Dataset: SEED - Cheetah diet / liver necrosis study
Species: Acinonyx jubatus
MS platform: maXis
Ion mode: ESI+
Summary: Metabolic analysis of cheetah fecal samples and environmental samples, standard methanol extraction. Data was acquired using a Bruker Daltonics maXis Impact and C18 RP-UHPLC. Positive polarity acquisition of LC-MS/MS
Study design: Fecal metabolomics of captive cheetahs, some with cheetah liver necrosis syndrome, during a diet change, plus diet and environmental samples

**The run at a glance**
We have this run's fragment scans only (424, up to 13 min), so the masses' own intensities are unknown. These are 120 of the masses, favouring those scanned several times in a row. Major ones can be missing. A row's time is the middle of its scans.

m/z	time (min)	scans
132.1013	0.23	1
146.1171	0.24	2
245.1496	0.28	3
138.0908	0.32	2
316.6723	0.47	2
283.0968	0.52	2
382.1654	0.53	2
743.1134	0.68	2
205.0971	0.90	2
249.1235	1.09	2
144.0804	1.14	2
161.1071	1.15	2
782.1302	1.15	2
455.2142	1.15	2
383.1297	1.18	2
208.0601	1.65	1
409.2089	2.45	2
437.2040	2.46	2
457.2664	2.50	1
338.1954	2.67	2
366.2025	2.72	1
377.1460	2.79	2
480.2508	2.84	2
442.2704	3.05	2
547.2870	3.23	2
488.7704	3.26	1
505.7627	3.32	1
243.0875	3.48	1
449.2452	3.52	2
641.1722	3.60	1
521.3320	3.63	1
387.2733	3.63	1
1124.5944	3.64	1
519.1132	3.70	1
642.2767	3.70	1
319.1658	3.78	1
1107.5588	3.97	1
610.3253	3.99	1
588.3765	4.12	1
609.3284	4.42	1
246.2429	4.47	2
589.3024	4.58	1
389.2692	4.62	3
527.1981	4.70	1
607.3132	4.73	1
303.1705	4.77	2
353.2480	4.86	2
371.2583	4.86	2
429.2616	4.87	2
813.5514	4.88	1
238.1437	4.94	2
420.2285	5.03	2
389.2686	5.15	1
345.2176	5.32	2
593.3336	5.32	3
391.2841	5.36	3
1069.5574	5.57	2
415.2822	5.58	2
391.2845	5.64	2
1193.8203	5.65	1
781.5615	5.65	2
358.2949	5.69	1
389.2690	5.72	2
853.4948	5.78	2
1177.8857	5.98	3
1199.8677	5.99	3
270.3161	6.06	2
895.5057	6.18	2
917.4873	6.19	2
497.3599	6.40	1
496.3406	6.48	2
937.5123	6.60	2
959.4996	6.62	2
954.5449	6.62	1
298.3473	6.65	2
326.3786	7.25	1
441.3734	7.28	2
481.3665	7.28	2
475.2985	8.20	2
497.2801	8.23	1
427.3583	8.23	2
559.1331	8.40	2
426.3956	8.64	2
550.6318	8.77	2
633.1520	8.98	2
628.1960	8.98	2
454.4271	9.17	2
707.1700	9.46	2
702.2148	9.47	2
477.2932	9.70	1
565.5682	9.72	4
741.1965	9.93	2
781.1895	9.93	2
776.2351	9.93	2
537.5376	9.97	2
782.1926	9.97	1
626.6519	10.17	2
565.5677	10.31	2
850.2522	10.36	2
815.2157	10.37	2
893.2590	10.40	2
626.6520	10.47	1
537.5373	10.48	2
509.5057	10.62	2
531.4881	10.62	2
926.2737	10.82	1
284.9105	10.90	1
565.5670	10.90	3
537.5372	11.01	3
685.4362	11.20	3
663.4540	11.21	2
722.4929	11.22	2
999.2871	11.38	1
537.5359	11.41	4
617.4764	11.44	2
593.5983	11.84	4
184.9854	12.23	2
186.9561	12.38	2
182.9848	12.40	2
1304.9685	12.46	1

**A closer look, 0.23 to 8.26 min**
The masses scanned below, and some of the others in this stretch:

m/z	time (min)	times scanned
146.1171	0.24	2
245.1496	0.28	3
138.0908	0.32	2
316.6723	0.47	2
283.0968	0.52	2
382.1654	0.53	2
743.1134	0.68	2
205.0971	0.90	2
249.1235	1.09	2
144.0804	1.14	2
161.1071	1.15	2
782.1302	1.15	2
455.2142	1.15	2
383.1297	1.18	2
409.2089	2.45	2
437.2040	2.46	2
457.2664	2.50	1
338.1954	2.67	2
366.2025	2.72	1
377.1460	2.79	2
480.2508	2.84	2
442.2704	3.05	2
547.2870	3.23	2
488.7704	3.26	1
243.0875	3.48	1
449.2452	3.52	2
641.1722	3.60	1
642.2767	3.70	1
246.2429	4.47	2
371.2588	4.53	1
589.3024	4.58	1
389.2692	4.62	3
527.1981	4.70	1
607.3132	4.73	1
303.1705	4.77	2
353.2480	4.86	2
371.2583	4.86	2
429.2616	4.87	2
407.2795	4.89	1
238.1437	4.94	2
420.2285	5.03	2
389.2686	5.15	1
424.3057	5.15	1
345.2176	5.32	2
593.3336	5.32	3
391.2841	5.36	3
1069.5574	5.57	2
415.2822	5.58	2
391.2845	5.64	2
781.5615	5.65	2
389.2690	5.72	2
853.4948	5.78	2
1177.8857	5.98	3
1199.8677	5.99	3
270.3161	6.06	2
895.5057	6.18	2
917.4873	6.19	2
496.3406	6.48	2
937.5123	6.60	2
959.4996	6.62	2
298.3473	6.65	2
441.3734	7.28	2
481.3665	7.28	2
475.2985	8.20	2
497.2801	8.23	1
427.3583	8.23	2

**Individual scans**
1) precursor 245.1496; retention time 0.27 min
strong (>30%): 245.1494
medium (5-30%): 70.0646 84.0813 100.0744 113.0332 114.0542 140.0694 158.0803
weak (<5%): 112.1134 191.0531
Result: Ion formula C11H21N2O4+; adduct and structure open. A better scan would help confirm this. (p = 0.97).
Assigned peaks: m/z 70.0646 C4H8N+ | m/z 84.0813 C5H10N+ | m/z 114.0542 C5H8NO2+ | m/z 140.0694 C7H10NO2+ | m/z 158.0803 C7H12NO3+ (C4H9NO lost) | m/z 245.1494 precursor

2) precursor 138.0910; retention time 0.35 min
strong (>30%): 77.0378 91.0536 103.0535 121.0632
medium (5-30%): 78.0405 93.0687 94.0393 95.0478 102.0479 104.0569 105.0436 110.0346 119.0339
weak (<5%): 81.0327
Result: Ion formula C8H12NO+; adduct and structure open. A better scan would help confirm this. (p = 0.97).
Assigned peaks: m/z 77.0378 C6H5+ (C2H7NO lost) | m/z 81.0327 C5H5O+ (C3H7N lost) | m/z 91.0536 C7H7+ (CH5NO lost) | m/z 103.0535 C8H7+ (H2O + NH3 lost)

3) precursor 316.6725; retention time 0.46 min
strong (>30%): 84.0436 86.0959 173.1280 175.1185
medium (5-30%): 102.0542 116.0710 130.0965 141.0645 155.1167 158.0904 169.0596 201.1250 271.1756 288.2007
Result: By mass alone: 102.0542 C4H8NO2+, 86.0959 C5H12N+. Commonly read as 86.0959 (leucine or isoleucine immonium), though other structures fit.

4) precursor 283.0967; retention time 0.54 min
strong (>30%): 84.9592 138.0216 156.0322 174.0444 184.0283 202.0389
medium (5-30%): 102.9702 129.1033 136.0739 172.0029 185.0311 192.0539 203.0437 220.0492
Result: Likely calcium adduct ion: CaC11H19N2O4+. (p = 0.78)

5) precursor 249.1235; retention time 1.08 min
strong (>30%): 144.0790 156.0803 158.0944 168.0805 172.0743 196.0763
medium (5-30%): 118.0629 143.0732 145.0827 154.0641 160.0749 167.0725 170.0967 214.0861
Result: C13H17N2O3+; most likely C13H16N2O3 as [M+H]+. No structure assigned. (p = 0.81).
Candidates for C13H16N2O3 [M+H]+, with the chance of each: 2-amino-3-[2-(2-hydroxyethyl)-1H-indol-3-yl]propanoic acid, NC(Cc1c(CCO)[nH]c2ccccc12)C(=O)O, p=0.26 | NC(CC12COCC1Nc1ccccc12)C(=O)O, p=0.06 | NC(CC12CCOC1Nc1ccccc12)C(=O)O, p=0.04 | NC(CC12OCCC1Nc1ccccc12)C(=O)O, p=0.04 | other, p=0.60
Assigned peaks: m/z 143.0732 C10H9N+• | m/z 154.0641 C11H8N+ | m/z 156.0803 C11H10N+ (C2H7NO3 lost) | m/z 160.0749 C10H10NO+ (C3H7NO2 lost) | m/z 167.0725 C12H9N+• | m/z 168.0805 C12H10N+ | m/z 170.0967 C12H12N+ (CH5NO3 lost) | m/z 196.0763 C13H10NO+ (2 H2O + NH3 lost) | m/z 214.0861 C13H12NO2+ (H2O + NH3 lost)

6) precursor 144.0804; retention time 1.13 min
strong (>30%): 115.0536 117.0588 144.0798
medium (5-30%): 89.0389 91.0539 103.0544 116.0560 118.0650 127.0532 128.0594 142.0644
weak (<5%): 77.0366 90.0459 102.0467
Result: Ion formula C10H10N+; adduct and structure open.

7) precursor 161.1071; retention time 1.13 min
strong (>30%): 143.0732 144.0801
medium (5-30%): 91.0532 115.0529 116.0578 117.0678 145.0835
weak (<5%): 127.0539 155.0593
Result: Best ion formula, uncertain: C10H13N2+. This ion alone may not settle the call. (p = 0.85).
Assigned peaks: m/z 91.0532 C7H7+ (C3H6N2 lost) | m/z 143.0732 C10H9N+• | m/z 144.0801 C10H10N+ (NH3 lost)

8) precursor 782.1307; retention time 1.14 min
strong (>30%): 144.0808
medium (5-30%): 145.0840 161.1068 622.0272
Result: By mass alone: 161.1068 C10H13N2+, 144.0808 C10H10N+.

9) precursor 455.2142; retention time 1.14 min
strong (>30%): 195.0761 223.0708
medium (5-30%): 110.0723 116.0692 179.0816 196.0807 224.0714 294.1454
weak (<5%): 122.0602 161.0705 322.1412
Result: Formula candidates: C20H31N4O8+, score 0.08.

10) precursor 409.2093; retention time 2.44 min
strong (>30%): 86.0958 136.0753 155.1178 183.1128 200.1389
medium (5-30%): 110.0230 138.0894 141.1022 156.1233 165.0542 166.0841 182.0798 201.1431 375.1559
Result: [M+H]+ of C19H28N4O6; a weak lead is Asn-Leu-Tyr, CC(C)CC(NC(=O)C(N)CC(N)=O)C(=O)NC(Cc1ccc(O)cc1)C(=O)O or something close to it. (p = 0.52). Likely class: Polypeptides.
Candidates for C19H28N4O6 [M+H]+, with the chance of each: Asn-Leu-Tyr, CC(C)CC(NC(=O)C(N)CC(N)=O)C(=O)NC(Cc1ccc(O)cc1)C(=O)O, p=0.42 | Asn-Ile-Tyr, CCC(C)C(NC(=O)C(N)CC(N)=O)C(=O)NC(Cc1ccc(O)cc1)C(=O)O, p=0.10 | other, p=0.48
Assigned peaks: m/z 86.0958 C5H12N+ | m/z 110.0230 C5H4NO2+ | m/z 136.0753 C8H10NO+ | m/z 138.0894 C6H10N4+• | m/z 141.1022 C7H13N2O+ | m/z 155.1178 C8H15N2O+ | m/z 165.0542 C9H9O3+ | m/z 182.0798 C7H10N4O2+• | m/z 183.1128 C9H15N2O2+ | m/z 200.1389 C9H18N3O2+

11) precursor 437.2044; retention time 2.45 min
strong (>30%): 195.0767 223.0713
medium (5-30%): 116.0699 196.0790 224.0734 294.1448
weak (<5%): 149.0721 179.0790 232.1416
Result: Best ion formula, uncertain: C20H29N4O7+. (p = 0.58).
Assigned peaks: m/z 116.0699 C5H10NO2+ | m/z 195.0767 C9H11N2O3+ | m/z 223.0713 C10H11N2O4+ | m/z 294.1448 C14H20N3O4+

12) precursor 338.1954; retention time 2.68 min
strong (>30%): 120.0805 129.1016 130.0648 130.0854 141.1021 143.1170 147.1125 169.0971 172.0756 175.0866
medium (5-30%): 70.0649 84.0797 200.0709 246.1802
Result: By mass alone: 147.1125 C6H15N2O2+, 141.1021 C7H13N2O+, 130.0648 C9H8N+, 129.1016 C6H13N2O+, 120.0805 C8H10N+, 70.0649 C4H8N+. Commonly read as 130.0648 (indole methylene), 120.0805 (phenylalanine immonium), 70.0649 (proline immonium), though other structures fit.

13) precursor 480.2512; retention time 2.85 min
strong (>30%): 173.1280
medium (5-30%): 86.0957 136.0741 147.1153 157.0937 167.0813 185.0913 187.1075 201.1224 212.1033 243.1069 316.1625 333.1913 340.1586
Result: By mass alone: 173.1280 C8H17N2O2+, 167.0813 C8H11N2O2+, 86.0957 C5H12N+. Commonly read as 86.0957 (leucine or isoleucine immonium), though other structures fit.

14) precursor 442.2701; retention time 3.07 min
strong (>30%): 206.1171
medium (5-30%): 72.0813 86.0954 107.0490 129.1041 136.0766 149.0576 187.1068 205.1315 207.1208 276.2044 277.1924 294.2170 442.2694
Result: C25H36N3O4+; most likely C25H35N3O4 as [M+H]+. No structure assigned. (p = 0.83). Likely class: Phenols.
Candidates for C25H35N3O4 [M+H]+, with the chance of each: O=C(CCc1ccc(O)cc1)NCCCCNCCCNC(=O)CCc1ccc(O)cc1 (in silico), p=0.09 | NCCCCN(CCCNC(=O)CCc1ccc(O)cc1)C(=O)CCc1ccc(O)cc1 (in silico), p=0.08 | other, p=0.83
Assigned peaks: m/z 72.0813 C4H10N+ | m/z 86.0954 C5H12N+ | m/z 107.0490 C7H7O+ | m/z 187.1068 C8H15N2O3+ | m/z 206.1171 C12H16NO2+ | m/z 294.2170 C16H28N3O2+ | m/z 442.2694 precursor

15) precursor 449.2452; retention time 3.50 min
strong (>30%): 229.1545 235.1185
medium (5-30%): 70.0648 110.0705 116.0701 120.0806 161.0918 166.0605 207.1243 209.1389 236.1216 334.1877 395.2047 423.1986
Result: Likely magnesium adduct ion: MgC17H37N4O8+. (p = 0.81)

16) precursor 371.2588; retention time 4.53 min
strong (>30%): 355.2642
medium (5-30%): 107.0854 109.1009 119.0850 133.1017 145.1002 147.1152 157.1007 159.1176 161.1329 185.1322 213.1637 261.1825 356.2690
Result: Ion formula C24H35O3+; adduct and structure open.

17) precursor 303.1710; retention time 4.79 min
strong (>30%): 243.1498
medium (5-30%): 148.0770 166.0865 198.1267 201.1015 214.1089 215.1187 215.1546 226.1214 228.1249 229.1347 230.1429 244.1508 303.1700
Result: Ion formula C17H23N2O3+; adduct and structure open.

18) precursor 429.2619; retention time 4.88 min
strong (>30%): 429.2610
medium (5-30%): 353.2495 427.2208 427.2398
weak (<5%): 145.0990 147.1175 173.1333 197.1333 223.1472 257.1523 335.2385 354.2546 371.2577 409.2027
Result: Ion formula C24H38NaO5+; adduct and structure open.

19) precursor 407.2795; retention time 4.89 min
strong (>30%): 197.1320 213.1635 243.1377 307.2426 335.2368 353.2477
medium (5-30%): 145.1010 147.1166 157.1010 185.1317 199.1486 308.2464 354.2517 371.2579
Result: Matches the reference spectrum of 3-alpha-7-beta-12-keto. Formula C24H38O5, ion [M+H]+, structure CC(CCC(=O)O)C1CCC2C3C(O)CC4CC(O)CCC4(C)C3CC(=O)C12C. Belongs to Lipids and lipid-like molecules / Steroids and steroid derivatives.
Assigned peaks: m/z 145.1010 C11H13+ | m/z 147.1166 C11H15+ | m/z 157.1010 C12H13+ | m/z 185.1317 C14H17+ | m/z 197.1320 C15H17+ | m/z 199.1486 C15H19+ | m/z 213.1635 C16H21+ | m/z 335.2368 C24H31O+ | m/z 353.2477 C24H33O2+ (3 H2O lost) | m/z 371.2579 C24H35O3+ (2 H2O lost)

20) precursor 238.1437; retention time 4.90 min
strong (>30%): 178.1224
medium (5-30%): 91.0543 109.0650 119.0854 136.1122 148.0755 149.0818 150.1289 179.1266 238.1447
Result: C13H20NO3+; most likely C13H19NO3 as [M+H]+. No structure assigned. (p = 0.85).
Assigned peaks: m/z 91.0543 C7H7+ | m/z 109.0650 C7H9O+ | m/z 119.0854 C9H11+ | m/z 136.1122 C9H14N+ | m/z 148.0755 C9H10NO+ (C4H10O2 lost) | m/z 178.1224 C11H16NO+ (C2H4O2 lost) | m/z 238.1447 precursor

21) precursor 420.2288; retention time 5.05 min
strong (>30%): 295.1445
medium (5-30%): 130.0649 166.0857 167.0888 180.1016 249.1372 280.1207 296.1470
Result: Best ion formula, uncertain: C25H30N3O3+. (p = 0.61).
Assigned peaks: m/z 130.0649 C9H8N+ | m/z 166.0857 C9H12NO2+ | m/z 180.1016 C10H14NO2+ | m/z 249.1372 C17H17N2+ | m/z 295.1445 C18H19N2O2+

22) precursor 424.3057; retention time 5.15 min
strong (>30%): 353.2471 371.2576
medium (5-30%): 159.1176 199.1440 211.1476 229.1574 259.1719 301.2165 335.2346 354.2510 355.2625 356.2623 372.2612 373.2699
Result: [M+NH4]+ of C24H38O5; probably 3-Dehydrocholic acid, CC(CCC(=O)O)C1CCC2C3C(O)CC4CC(=O)CCC4(C)C3CC(O)C12C or a near isomer. (p = 0.84). Likely class: Steroids and steroid derivatives.
Candidates for C24H38O5 [M+NH4]+, with the chance of each: 3-Dehydrocholic acid, CC(CCC(=O)O)C1CCC2C3C(O)CC4CC(=O)CCC4(C)C3CC(O)C12C, p=0.37 | other, p=0.63
Assigned peaks: m/z 211.1476 C16H19+ | m/z 229.1574 C16H21O+ | m/z 353.2471 C24H33O2+ | m/z 371.2576 C24H35O3+ (2 H2O + NH3 lost)

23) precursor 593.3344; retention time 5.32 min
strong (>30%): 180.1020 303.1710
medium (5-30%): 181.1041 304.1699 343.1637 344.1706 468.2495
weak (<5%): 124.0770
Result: Tentatively Urobilinogen, CCC1=C(C)C(Cc2[nH]c(Cc3[nH]c(CC4NC(=O)C(C)=C4CC)c(C)c3CCC(=O)O)c(CCC(=O)O)c2C)NC1=O (C33H44N4O6, [M+H]+). (p = 0.65). Likely class: Tetrapyrroles and derivatives.
Candidates for C33H44N4O6 [M+H]+, with the chance of each: Urobilinogen, CCC1=C(C)C(Cc2[nH]c(Cc3[nH]c(CC4NC(=O)C(C)=C4CC)c(C)c3CCC(=O)O)c(CCC(=O)O)c2C)NC1=O, p=0.65 | CCC1=C(C)C(Cc2[nH]c(Cc3[nH]c(CC4NC(=O)C(CC)=C4C)c(C)c3CCC(=O)O)c(CCC(=O)O)c2C)NC1=O, p=0.06 | other, p=0.29
Assigned peaks: m/z 180.1020 C10H14NO2+ | m/z 304.1699 C21H22NO+ | m/z 343.1637 C19H23N2O4+

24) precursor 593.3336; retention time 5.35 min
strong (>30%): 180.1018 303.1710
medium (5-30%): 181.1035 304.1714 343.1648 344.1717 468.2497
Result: Tentatively Urobilinogen, CCC1=C(C)C(Cc2[nH]c(Cc3[nH]c(CC4NC(=O)C(C)=C4CC)c(C)c3CCC(=O)O)c(CCC(=O)O)c2C)NC1=O (C33H44N4O6, [M+H]+). (p = 0.65).
Candidates for C33H44N4O6 [M+H]+, with the chance of each: Urobilinogen, CCC1=C(C)C(Cc2[nH]c(Cc3[nH]c(CC4NC(=O)C(C)=C4CC)c(C)c3CCC(=O)O)c(CCC(=O)O)c2C)NC1=O, p=0.65 | CCC1=C(C)C(Cc2[nH]c(Cc3[nH]c(CC4NC(=O)C(CC)=C4C)c(C)c3CCC(=O)O)c(CCC(=O)O)c2C)NC1=O, p=0.06 | other, p=0.29
Assigned peaks: m/z 180.1018 C10H14NO2+ | m/z 343.1648 C19H23N2O4+

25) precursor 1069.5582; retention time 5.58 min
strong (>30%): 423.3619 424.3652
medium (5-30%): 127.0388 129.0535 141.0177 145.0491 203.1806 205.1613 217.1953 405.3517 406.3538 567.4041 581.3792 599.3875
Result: [M+H]+ of C54H84O21; probably Soyasaponin bg, CC1=C(O)C(=O)CC(OC2CC(C)(C)CC3C4=CCC5C6(C)CCC(OC7OC(C(=O)O)C(O)C(O)C7OC7OC(CO)C(O)C(O)C7OC7OC(C)C(O)C(O)C7O)C(C)(CO)C6CCC5(C)C4(C)CCC23C)O1 or a near isomer. (p = 0.72).
Assigned peaks: m/z 127.0388 C6H7O3+ | m/z 129.0535 C6H9O3+ | m/z 141.0177 C6H5O4+ | m/z 145.0491 C6H9O4+ | m/z 217.1953 C16H25+ | m/z 405.3517 C30H45+ | m/z 423.3619 C30H47O+

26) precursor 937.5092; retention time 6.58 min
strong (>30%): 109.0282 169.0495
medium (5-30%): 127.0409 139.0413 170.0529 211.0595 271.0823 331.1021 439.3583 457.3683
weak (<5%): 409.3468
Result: By mass alone: 169.0495 C8H9O4+, 109.0282 C6H5O2+.

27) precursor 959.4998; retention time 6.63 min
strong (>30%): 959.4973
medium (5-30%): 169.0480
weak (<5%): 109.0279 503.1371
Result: Best ion formula, uncertain: C49H76NaO17+. This ion alone may not settle the call.

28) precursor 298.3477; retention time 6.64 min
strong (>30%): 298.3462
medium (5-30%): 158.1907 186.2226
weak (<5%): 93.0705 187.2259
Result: Ion formula C20H44N+; adduct and structure open. A better scan would help confirm this.

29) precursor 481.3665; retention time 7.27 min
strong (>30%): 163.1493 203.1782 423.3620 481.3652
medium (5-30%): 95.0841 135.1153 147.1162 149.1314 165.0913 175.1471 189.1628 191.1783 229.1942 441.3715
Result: C30H50NaO3+; most likely C30H50O3 as [M+Na]+. No structure assigned. (p = 0.85).
Assigned peaks: m/z 147.1162 C11H15+ | m/z 149.1314 C11H17+ | m/z 165.0913 C10H13O2+ | m/z 175.1471 C13H19+ | m/z 189.1628 C14H21+ | m/z 191.1783 C14H23+ | m/z 203.1782 C15H23+ | m/z 229.1942 C17H25+ | m/z 423.3620 C30H47O+ | m/z 441.3715 C30H49O2+ (HNaO lost) | m/z 481.3652 precursor

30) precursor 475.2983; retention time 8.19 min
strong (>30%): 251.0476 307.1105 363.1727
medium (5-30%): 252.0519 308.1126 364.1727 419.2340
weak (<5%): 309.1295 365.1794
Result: C28H44O4P+; most likely C28H43O4P as [M+H]+. No structure assigned.

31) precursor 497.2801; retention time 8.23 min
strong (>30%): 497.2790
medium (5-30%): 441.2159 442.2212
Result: Elutes with scan 30, and together they fit one molecule, C28H43O4P, as [M+H]+ there and [M+Na]+ here. Tentatively bis(2,4-ditert-butylphenyl) hydrogen phosphate, CC(C)(C)c1ccc(OP(=O)(O)Oc2ccc(C(C)(C)C)cc2C(C)(C)C)c(C(C)(C)C)c1 (C28H43O4P, [M+Na]+). This ion alone may not settle the call. (p = 0.52).
Assigned peaks: m/z 441.2159 C24H35NaO4P+ (C4H8 lost) | m/z 497.2790 precursor

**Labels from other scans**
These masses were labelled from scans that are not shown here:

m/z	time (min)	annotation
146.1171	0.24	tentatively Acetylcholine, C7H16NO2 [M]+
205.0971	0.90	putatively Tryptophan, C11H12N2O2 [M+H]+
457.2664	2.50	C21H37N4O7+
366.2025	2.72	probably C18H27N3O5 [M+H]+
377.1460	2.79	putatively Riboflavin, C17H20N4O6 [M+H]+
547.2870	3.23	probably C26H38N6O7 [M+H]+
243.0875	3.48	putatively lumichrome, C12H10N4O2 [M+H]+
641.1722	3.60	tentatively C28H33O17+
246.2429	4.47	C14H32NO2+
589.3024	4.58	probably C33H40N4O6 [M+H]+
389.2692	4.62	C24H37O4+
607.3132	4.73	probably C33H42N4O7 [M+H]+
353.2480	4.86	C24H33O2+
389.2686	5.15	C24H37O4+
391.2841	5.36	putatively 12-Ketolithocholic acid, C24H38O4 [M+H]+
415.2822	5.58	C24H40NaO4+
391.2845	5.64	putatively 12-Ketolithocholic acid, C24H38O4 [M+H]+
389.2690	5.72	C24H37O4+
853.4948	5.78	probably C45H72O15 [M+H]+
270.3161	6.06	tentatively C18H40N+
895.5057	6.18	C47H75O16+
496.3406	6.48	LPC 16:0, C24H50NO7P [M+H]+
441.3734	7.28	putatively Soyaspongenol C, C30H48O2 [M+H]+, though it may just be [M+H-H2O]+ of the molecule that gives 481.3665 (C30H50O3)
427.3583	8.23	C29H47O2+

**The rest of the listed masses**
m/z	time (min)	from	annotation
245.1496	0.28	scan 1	probably C11H21N2O4+
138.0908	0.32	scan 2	probably C8H12NO+
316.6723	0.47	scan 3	unknown
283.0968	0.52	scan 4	probably a calcium adduct ion
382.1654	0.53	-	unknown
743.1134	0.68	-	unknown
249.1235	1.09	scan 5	probably C13H16N2O3 [M+H]+
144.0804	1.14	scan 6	probably C10H10N+
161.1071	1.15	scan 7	tentatively C10H13N2+
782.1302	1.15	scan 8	unknown
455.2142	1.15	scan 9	unknown
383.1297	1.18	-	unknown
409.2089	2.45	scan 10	tentatively Asn-Leu-Tyr or an isomer, C19H28N4O6 [M+H]+
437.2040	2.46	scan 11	tentatively C20H29N4O7+
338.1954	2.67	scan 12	unknown
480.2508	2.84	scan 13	unknown
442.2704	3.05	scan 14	probably C25H35N3O4 [M+H]+
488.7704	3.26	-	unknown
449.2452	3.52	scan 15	probably a magnesium adduct ion
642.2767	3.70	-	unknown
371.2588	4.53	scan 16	probably C24H35O3+
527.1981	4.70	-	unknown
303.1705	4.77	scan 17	probably C17H23N2O3+
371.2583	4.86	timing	probably [M+H-2H2O]+ of the molecule that gives 407.2795 (putatively 3-alpha-7-beta-12-keto)
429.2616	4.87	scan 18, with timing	probably [M+Na]+ of the molecule that gives 407.2795 (putatively 3-alpha-7-beta-12-keto)
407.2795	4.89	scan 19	putatively 3-alpha-7-beta-12-keto, C24H38O5 [M+H]+
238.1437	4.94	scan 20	probably C13H19NO3 [M+H]+
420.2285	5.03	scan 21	tentatively C25H30N3O3+
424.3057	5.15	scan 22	likely 3-Dehydrocholic acid or an isomer, C24H38O5 [M+NH4]+
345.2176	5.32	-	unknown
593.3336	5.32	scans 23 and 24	tentatively Urobilinogen, C33H44N4O6 [M+H]+
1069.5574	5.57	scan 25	likely Soyasaponin bg or an isomer, C54H84O21 [M+H]+
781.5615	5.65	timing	probably [2M+H]+ of the molecule that gives 391.2845 (putatively 12-Ketolithocholic acid)
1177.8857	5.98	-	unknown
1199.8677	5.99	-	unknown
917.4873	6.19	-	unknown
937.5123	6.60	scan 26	unknown
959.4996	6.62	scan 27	tentatively C49H76NaO17+
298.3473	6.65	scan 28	probably C20H44N+
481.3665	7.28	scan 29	probably C30H50O3 [M+Na]+
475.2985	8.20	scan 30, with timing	probably [M+H]+ of the molecule that gives 497.2801 (C28H43O4P), usually a lab contaminant
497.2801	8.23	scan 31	tentatively bis(2,4-ditert-butylphenyl) hydrogen phosphate, C28H43O4P [M+Na]+, usually a lab contaminant

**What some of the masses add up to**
- At 4.89 min, 3 masses probably come from one molecule, putatively 3-alpha-7-beta-12-keto (C24H38O5): 407.2795 [M+H]+, 429.2616 [M+Na]+ and 371.2583 [M+H-2H2O]+.
- At 5.64 min, 2 masses probably come from one molecule, putatively 12-Ketolithocholic acid (C24H38O4): 391.2845 [M+H]+ and 781.5615 [2M+H]+.
- At 8.23 min, 2 masses probably come from one molecule, tentatively bis(2,4-ditert-butylphenyl) hydrogen phosphate (C28H43O4P), usually a lab contaminant: 497.2801 [M+Na]+ and 475.2985 [M+H]+.